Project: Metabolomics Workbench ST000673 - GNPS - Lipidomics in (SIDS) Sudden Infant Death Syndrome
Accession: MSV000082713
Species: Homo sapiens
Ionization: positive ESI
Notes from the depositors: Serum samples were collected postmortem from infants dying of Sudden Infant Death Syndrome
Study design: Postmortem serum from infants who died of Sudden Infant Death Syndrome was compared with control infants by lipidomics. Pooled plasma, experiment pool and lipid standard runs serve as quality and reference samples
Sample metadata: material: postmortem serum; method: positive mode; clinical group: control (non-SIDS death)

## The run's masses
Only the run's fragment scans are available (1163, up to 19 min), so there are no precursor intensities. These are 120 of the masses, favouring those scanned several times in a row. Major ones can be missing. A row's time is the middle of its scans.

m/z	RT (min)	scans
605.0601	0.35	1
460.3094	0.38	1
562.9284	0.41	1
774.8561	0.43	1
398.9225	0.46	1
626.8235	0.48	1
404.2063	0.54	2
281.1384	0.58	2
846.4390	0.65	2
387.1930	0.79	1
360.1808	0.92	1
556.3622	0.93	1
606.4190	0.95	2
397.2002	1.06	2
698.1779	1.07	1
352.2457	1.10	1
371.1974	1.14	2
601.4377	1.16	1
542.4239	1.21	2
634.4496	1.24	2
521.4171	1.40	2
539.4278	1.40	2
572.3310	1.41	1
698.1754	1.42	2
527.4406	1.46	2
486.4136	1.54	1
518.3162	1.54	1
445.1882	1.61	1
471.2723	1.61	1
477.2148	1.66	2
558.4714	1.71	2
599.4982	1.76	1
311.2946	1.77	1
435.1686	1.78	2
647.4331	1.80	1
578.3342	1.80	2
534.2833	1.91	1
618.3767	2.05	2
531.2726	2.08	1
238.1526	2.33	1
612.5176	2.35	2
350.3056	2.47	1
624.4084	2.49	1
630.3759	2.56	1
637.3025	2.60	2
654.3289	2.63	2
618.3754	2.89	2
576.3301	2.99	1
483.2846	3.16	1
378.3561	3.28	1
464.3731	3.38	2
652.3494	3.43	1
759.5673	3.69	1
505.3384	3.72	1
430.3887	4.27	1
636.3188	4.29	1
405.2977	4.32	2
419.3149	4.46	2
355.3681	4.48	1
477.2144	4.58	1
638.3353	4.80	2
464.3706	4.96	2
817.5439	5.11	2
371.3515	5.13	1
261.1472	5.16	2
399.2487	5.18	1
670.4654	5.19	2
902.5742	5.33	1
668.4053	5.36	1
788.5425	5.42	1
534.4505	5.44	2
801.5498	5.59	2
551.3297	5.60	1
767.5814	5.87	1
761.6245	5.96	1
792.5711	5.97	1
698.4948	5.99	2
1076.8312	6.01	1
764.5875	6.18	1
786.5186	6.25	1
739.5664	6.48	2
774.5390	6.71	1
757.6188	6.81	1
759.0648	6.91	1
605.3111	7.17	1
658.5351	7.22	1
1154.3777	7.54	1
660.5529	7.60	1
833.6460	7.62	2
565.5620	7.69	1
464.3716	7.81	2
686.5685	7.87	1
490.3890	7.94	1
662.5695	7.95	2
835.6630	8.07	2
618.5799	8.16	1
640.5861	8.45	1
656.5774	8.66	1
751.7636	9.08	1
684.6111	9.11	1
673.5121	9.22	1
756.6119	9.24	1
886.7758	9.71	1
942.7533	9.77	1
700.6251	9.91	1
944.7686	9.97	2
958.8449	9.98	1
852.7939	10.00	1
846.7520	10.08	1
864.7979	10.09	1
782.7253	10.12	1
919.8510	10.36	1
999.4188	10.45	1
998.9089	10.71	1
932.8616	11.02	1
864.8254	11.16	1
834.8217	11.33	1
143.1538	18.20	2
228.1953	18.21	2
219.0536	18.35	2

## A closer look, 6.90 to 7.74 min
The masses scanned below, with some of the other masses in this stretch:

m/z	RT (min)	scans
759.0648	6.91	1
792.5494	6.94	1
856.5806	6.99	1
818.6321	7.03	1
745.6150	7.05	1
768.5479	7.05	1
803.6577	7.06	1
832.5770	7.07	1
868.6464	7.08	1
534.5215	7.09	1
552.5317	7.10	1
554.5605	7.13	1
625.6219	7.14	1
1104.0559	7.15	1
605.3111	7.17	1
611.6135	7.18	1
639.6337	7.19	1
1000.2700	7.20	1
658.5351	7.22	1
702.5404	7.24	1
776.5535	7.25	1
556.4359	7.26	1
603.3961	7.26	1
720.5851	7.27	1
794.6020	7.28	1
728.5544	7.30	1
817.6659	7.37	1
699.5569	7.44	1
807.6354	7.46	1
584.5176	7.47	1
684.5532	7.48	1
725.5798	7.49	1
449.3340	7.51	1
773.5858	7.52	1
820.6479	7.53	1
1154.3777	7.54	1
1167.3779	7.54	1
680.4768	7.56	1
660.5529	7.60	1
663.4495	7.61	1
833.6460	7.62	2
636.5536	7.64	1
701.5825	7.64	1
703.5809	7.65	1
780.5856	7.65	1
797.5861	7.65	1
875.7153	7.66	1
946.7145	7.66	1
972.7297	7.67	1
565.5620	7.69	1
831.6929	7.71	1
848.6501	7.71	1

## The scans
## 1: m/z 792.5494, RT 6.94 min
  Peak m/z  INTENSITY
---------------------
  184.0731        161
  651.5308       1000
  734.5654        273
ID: Ion formula probably C45H79NO8P+.

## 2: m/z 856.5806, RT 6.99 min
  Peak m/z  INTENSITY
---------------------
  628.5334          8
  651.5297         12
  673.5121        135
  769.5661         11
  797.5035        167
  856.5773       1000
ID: Ion C48H84NNaO8P+, likely [M+Na]+ of C48H84NO8P; structure open. Class: Glycerophospholipids.
Peak assignments: m/z 797.5035 C45H75NaO8P+; m/z 856.5773 C48H84NNaO8P+ precursor

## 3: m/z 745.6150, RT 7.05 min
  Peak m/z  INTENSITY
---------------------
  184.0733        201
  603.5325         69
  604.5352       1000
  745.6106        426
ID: Ion C42H86N2O6P+, likely [M+H]+ of C42H85N2O6P; structure open. Class: Sphingolipids.
Peak assignments: m/z 184.0733 C5H15NO4P+

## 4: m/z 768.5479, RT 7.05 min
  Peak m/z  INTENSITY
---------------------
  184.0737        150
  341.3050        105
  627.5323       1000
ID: Ion formula probably C43H79NO8P+. Class: Glycerophospholipids.
Peak assignments: m/z 184.0737 C5H15NO4P+; m/z 341.3050 C21H41O3+; m/z 627.5323 C41H71O4+

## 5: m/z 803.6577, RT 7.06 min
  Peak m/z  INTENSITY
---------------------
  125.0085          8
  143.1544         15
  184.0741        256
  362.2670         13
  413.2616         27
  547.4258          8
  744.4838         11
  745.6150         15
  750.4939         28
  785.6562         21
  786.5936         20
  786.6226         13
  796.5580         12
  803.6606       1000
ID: Ion C45H92N2O7P+, likely [M+H]+ of C45H91N2O7P; structure open.
Peak assignments: m/z 143.1544 C8H19N2+; m/z 362.2670 C22H36NO3+; m/z 745.6150 C43H86O7P+; m/z 785.6562 C45H90N2O6P+; m/z 803.6606 C45H92N2O7P+ precursor

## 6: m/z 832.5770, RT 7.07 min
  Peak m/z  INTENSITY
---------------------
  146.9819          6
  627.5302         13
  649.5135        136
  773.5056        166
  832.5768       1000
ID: Ion C46H84NNaO8P+, likely [M+Na]+ of C46H84NO8P; structure open. Class: Glycerophospholipids.
Peak assignments: m/z 773.5056 C43H75NaO8P+; m/z 832.5768 C46H84NNaO8P+ precursor

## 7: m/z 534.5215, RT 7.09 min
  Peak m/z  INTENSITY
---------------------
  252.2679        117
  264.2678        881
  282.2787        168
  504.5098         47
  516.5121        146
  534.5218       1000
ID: The ion is C35H68NO2+. Class: Sphingolipids.
Peak assignments: m/z 252.2679 C17H34N+; m/z 264.2678 C18H34N+; m/z 282.2787 C18H36NO+; m/z 504.5098 C34H66NO+; m/z 516.5121 C35H66NO+; m/z 534.5218 C35H68NO2+ precursor

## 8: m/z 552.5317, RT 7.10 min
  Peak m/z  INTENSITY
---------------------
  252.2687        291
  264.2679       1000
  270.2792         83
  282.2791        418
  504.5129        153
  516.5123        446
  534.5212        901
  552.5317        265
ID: Cer 18:1;O2/17:0, C35H69NO3, [M+H]+; ceramide by its class-specific fragments.
Peak assignments: m/z 252.2687 C17H34N+; m/z 264.2679 C18H34N+; m/z 270.2792 C17H36NO+; m/z 282.2791 C18H36NO+; m/z 504.5129 C34H66NO+; m/z 516.5123 C35H66NO+; m/z 534.5212 C35H68NO2+; m/z 552.5317 C35H70NO3+ precursor

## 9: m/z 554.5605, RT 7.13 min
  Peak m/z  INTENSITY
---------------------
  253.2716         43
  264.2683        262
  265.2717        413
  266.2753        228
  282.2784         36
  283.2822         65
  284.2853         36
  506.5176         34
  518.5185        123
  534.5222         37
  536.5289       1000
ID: Ion formula probably C34H72N3O2+. Another ion of the same compound would help confirm this.
Peak assignments: m/z 264.2683 C18H34N+

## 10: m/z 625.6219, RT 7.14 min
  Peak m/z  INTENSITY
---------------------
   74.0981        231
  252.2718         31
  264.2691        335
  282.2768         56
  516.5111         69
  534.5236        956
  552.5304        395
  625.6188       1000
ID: Formula candidates: C39H81N2O3+, score 0.21.

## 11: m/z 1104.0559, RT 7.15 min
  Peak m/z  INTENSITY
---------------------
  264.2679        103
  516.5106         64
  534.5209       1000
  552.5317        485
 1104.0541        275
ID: Comes out with scan 8, and the two masses fit one molecule, C35H69NO3, as [M+H]+ there and [2M+H]+ here. That would make the ion C70H139N2O6+.

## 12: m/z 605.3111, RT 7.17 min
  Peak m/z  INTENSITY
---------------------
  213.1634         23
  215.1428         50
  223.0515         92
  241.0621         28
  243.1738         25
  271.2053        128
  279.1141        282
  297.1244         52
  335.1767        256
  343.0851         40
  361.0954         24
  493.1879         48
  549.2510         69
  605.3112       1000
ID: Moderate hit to Bis (2,4-di-tert-butylphenyl) pentaerythritol diphosphite, CC(C)(C)c1ccc(OP2OCC3(CO2)COP(Oc2ccc(C(C)(C)C)cc2C(C)(C)C)OC3)c(C(C)(C)C)c1; C33H50O6P2 as [M+H]+. The formula is firmer than the structure.
Peak assignments: m/z 213.1634 C16H21+; m/z 215.1428 C15H19O+; m/z 223.0515 C11H12O3P+; m/z 243.1738 C17H23O+; m/z 271.2053 C19H27O+; m/z 605.3112 C33H51O6P2+ precursor

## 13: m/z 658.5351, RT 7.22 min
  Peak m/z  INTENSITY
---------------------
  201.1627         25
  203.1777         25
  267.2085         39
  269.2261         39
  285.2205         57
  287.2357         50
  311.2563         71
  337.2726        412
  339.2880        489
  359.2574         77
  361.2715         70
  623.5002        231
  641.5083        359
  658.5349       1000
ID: Ion formula probably C41H72NO5+.
Peak assignments: m/z 201.1627 C15H21+; m/z 267.2085 C20H27+; m/z 269.2261 C20H29+; m/z 285.2205 C20H29O+; m/z 287.2357 C20H31O+; m/z 311.2563 C19H35O3+; m/z 337.2726 C21H37O3+; m/z 339.2880 C21H39O3+; m/z 359.2574 C23H35O3+; m/z 361.2715 C23H37O3+; m/z 623.5002 C41H67O4+; m/z 658.5349 C41H72NO5+ precursor

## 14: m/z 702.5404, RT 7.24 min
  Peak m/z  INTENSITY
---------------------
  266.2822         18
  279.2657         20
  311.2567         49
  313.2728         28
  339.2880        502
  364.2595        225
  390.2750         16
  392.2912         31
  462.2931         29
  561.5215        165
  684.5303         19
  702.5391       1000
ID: Ion C39H77NO7P+, likely [M+H]+ of C39H76NO7P; structure open. Class: Glycerophospholipids.
Peak assignments: m/z 311.2567 C19H35O3+; m/z 313.2728 C19H37O3+; m/z 339.2880 C21H39O3+; m/z 364.2595 C18H39NO4P+; m/z 392.2912 C20H43NO4P+; m/z 561.5215 C37H69O3+; m/z 702.5391 C39H77NO7P+ precursor

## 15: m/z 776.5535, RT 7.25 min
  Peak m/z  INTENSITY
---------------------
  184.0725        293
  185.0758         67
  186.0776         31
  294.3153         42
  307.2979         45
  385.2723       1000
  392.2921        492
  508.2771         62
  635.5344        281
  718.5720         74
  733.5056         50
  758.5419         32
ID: The ion is C45H79NO7P+. Class: Glycerophospholipids.
Peak assignments: m/z 184.0725 C5H15NO4P+; m/z 294.3153 C20H40N+; m/z 307.2979 C21H39O+

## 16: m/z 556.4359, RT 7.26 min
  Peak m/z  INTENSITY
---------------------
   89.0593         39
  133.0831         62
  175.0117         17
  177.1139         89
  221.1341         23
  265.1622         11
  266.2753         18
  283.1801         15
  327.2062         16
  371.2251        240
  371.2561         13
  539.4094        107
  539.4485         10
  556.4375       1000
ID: The ion is C28H62NO9+. Class: Organooxygen compounds.
Peak assignments: m/z 89.0593 C4H9O2+; m/z 221.1341 C17H17+; m/z 371.2251 C16H35O9+; m/z 556.4375 C28H62NO9+ precursor

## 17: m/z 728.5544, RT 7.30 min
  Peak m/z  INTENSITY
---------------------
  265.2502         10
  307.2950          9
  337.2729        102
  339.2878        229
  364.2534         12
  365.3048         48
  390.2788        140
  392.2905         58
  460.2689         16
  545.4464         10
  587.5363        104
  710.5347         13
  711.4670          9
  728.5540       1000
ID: Ion C41H79NO7P+, likely [M+H]+ of C41H78NO7P; structure open. Class: Glycerophospholipids.
Peak assignments: m/z 337.2729 C21H37O3+; m/z 339.2878 C21H39O3+; m/z 365.3048 C23H41O3+; m/z 392.2905 C20H43NO4P+; m/z 587.5363 C39H71O3+; m/z 728.5540 C41H79NO7P+ precursor

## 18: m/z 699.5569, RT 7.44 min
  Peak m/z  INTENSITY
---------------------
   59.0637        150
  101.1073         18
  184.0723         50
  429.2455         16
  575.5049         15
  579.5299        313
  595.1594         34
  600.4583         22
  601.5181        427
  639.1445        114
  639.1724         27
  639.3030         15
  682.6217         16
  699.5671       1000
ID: Likely inorganic or metal-containing ion.

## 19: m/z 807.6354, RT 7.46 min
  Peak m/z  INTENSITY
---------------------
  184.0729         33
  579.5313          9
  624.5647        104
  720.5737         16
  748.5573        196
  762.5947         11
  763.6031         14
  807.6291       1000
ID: Lipid SM 40:2;O2 (C45H89N2O6P, [M+Na]+); chains and positions are not fixed.
Peak assignments: m/z 720.5737 C43H79NO5P+; m/z 748.5573 C42H80NNaO6P+; m/z 807.6291 C45H89N2NaO6P+ precursor

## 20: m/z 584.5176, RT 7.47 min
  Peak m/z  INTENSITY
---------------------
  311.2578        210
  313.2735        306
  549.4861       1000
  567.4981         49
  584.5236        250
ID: Ion C35H70NO5+, likely [M+NH4]+ of C35H66O5; structure open. Class: Glycerolipids.
Peak assignments: m/z 311.2578 C19H35O3+; m/z 313.2735 C19H37O3+; m/z 549.4861 C35H65O4+; m/z 567.4981 C35H67O5+; m/z 584.5236 C35H70NO5+ precursor

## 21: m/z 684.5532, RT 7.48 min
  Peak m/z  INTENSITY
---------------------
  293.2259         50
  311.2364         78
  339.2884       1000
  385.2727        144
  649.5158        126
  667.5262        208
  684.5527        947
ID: DG 18:1_22:6, C43H70O5, [M+NH4]+; diacylglycerol by its class-specific fragments.
Peak assignments: m/z 293.2259 C22H29+; m/z 311.2364 C22H31O+; m/z 339.2884 C21H39O3+; m/z 385.2727 C25H37O3+; m/z 649.5158 C43H69O4+; m/z 667.5262 C43H71O5+; m/z 684.5527 C43H74NO5+ precursor

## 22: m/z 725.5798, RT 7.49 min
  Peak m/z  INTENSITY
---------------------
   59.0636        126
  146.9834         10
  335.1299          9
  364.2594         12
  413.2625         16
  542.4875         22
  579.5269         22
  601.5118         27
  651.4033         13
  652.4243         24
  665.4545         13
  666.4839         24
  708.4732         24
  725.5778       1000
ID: The ion is C45H77N2O5+. Another ion of the same compound would help confirm this.

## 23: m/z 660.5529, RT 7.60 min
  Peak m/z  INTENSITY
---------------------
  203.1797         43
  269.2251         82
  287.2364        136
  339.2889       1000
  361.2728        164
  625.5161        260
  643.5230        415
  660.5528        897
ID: diacylglycerol; DG 18:1_20:4; C41H70O5; [M+NH4]+. Chain lengths come from the fragments; sn-positions and double-bond positions are open.
Peak assignments: m/z 203.1797 C15H23+; m/z 269.2251 C20H29+; m/z 287.2364 C20H31O+; m/z 339.2889 C21H39O3+; m/z 361.2728 C23H37O3+; m/z 625.5161 C41H69O4+; m/z 660.5528 C41H74NO5+ precursor

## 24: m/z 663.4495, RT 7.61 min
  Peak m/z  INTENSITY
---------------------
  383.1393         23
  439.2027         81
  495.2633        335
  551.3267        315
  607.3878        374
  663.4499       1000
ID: C42H63O4P, seen as [M+H]+. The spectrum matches Tris(2,4-di-tert-butylphenyl)phosphate, CC(C)(C)c1ccc(OP(=O)(Oc2ccc(C(C)(C)C)cc2C(C)(C)C)Oc2ccc(C(C)(C)C)cc2C(C)(C)C)c(C(C)(C)C)c1 (MSI level 2). Regioisomers cannot be ruled out by MS2. Compound class: Organic acids and derivatives > Organic phosphoric acids and derivatives.
Peak assignments: m/z 383.1393 C22H24O4P+; m/z 439.2027 C26H32O4P+; m/z 495.2633 C30H40O4P+; m/z 551.3267 C34H48O4P+; m/z 607.3878 C38H56O4P+; m/z 663.4499 C42H64O4P+ precursor

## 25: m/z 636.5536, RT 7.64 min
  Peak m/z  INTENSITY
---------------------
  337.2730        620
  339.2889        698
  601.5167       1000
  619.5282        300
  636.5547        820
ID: The fragments point to diacylglycerol: DG 18:1_18:2, C39H70O5, [M+NH4]+.
Peak assignments: m/z 337.2730 C21H37O3+; m/z 339.2889 C21H39O3+; m/z 601.5167 C39H69O4+; m/z 619.5282 C39H71O5+; m/z 636.5547 C39H74NO5+ precursor

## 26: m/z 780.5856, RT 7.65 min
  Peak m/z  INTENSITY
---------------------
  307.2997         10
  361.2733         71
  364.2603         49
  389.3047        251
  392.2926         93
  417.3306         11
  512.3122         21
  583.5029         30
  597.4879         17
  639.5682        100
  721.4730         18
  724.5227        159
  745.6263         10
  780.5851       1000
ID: Ion C45H83NO7P+, likely [M+H]+ of C45H82NO7P; structure open. Class: Glycerophospholipids.
Peak assignments: m/z 307.2997 C21H39O+; m/z 361.2733 C23H37O3+; m/z 364.2603 C18H39NO4P+; m/z 389.3047 C25H41O3+; m/z 512.3122 C27H47NO6P+; m/z 639.5682 C43H75O3+; m/z 724.5227 C41H75NO7P+; m/z 780.5851 C45H83NO7P+ precursor

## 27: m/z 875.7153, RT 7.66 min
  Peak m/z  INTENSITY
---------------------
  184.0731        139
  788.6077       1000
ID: Ion formula probably C49H100N2O8P+.

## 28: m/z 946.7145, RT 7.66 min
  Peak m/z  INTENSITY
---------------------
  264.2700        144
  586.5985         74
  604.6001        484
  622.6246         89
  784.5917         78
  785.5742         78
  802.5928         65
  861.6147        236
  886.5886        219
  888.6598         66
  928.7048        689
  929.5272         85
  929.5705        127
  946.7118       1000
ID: Probably Hex2Cer 40:1;O2, C52H99NO13, as [M+H]+.
Peak assignments: m/z 264.2700 C18H34N+; m/z 604.6001 C40H78NO2+; m/z 784.5917 C44H82NO10+; m/z 785.5742 C44H81O11+; m/z 928.7048 C52H98NO12+; m/z 946.7118 C52H100NO13+ precursor

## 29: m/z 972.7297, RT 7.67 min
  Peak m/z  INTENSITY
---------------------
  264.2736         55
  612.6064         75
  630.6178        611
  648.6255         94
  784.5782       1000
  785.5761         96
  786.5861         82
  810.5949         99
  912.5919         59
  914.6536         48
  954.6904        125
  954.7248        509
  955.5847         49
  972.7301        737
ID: Ion C54H102NO13+, likely [M+H]+ of C54H101NO13; structure open. Class: Sphingolipids.
Peak assignments: m/z 612.6064 C42H78NO+; m/z 630.6178 C42H80NO2+; m/z 648.6255 C42H82NO3+; m/z 784.5782 C40H82NO13+; m/z 785.5761 C44H81O11+; m/z 810.5949 C42H84NO13+; m/z 914.6536 C50H92NO13+; m/z 954.7248 C54H100NO12+; m/z 972.7301 C54H102NO13+ precursor

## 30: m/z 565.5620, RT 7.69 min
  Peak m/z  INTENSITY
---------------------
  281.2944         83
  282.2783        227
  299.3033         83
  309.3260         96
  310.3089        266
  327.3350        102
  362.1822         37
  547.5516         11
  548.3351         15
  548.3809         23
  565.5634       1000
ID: Likely N-[2-(hexadecanoylamino)ethyl]octadecanamide, CCCCCCCCCCCCCCCCCC(=O)NCCNC(=O)CCCCCCCCCCCCCCC or a close isomer (C36H72N2O2, [M+H]+). Class: Fatty Acyls.
Peak assignments: m/z 281.2944 C18H37N2+; m/z 282.2783 C18H36NO+; m/z 299.3033 C18H39N2O+; m/z 309.3260 C20H41N2+; m/z 310.3089 C20H40NO+; m/z 327.3350 C20H43N2O+; m/z 547.5516 C36H71N2O+; m/z 565.5634 C36H73N2O2+ precursor

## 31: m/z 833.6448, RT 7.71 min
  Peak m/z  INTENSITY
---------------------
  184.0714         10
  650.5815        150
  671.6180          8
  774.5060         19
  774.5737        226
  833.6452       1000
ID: Lipid SM 42:3;O2 (C47H91N2O6P, [M+Na]+); chains and positions are not fixed.
Peak assignments: m/z 774.5737 C44H82NNaO6P+; m/z 833.6452 C47H91N2NaO6P+ precursor

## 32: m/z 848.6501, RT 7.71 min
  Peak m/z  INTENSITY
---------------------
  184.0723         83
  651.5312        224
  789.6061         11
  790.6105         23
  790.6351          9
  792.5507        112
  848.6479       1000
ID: Probably PC O-42:6, C50H90NO7P, as [M+H]+. Another ion of the same compound would help confirm this.
Peak assignments: m/z 184.0723 C5H15NO4P+; m/z 790.6105 C47H85NO6P+; m/z 848.6479 C50H91NO7P+ precursor

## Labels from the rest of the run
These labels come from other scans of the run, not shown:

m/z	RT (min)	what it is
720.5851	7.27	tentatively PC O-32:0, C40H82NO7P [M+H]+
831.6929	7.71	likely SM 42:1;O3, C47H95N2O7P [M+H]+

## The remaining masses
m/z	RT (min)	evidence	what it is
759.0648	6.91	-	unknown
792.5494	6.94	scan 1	tentatively C45H79NO8P+
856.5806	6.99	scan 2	probably C48H84NO8P [M+Na]+
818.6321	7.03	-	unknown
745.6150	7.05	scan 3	probably C42H85N2O6P [M+H]+
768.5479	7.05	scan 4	tentatively C43H79NO8P+
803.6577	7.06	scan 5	probably C45H91N2O7P [M+H]+
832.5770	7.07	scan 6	probably C46H84NO8P [M+Na]+
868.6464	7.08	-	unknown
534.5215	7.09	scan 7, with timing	probably [M+H-H2O]+ of the molecule that gives 552.5317 (Cer 18:1;O2/17:0)
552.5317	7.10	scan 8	Cer 18:1;O2/17:0, C35H69NO3 [M+H]+
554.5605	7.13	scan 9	tentatively C34H72N3O2+
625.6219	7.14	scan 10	unknown
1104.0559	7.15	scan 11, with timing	probably [2M+H]+ of the molecule that gives 552.5317 (Cer 18:1;O2/17:0)
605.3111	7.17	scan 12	tentatively Bis (2,4-di-tert-butylphenyl) pentaerythritol diphosphite or an isomer, C33H50O6P2 [M+H]+, usually a lab contaminant
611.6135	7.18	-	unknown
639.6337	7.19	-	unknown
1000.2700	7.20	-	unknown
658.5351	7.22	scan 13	tentatively C41H72NO5+
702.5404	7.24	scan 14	probably C39H76NO7P [M+H]+
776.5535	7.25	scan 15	C45H79NO7P+
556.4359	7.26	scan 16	C28H62NO9+
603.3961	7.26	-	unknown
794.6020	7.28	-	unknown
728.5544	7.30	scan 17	probably C41H78NO7P [M+H]+
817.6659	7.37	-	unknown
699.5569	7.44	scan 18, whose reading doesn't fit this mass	unknown
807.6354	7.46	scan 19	SM 40:2;O2, C45H89N2O6P [M+Na]+
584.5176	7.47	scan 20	probably C35H66O5 [M+NH4]+
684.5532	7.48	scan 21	DG 18:1_22:6, C43H70O5 [M+NH4]+
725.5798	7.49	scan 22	probably C45H77N2O5+
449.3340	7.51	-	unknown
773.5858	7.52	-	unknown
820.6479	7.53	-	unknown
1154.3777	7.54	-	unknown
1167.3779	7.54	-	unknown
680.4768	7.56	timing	probably [M+NH4]+ of the molecule that gives 663.4495 (putatively Tris(2,4-di-tert-butylphenyl)phosphate), usually a lab contaminant
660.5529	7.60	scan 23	DG 18:1_20:4, C41H70O5 [M+NH4]+
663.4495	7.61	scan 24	putatively Tris(2,4-di-tert-butylphenyl)phosphate, C42H63O4P [M+H]+, usually a lab contaminant
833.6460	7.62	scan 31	SM 42:3;O2, C47H91N2O6P [M+Na]+
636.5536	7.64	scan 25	DG 18:1_18:2, C39H70O5 [M+NH4]+
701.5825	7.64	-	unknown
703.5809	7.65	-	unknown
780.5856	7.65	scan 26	probably C45H82NO7P [M+H]+
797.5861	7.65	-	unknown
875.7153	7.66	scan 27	tentatively C49H100N2O8P+
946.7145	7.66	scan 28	likely Hex2Cer 40:1;O2, C52H99NO13 [M+H]+
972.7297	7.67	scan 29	probably C54H101NO13 [M+H]+
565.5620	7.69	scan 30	likely N-[2-(hexadecanoylamino)ethyl]octadecanamide or an isomer, C36H72N2O2 [M+H]+, usually a lab contaminant
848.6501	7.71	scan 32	likely PC O-42:6, C50H90NO7P [M+H]+

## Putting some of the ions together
- At 7.10 min, 3 masses probably come from one molecule, Cer 18:1;O2/17:0 (C35H69NO3): 552.5317 [M+H]+, 534.5215 [M+H-H2O]+ and 1104.0559 [2M+H]+.
- At 7.61 min, 2 masses probably come from one molecule, putatively Tris(2,4-di-tert-butylphenyl)phosphate (C42H63O4P), usually a lab contaminant: 663.4495 [M+H]+ and 680.4768 [M+NH4]+.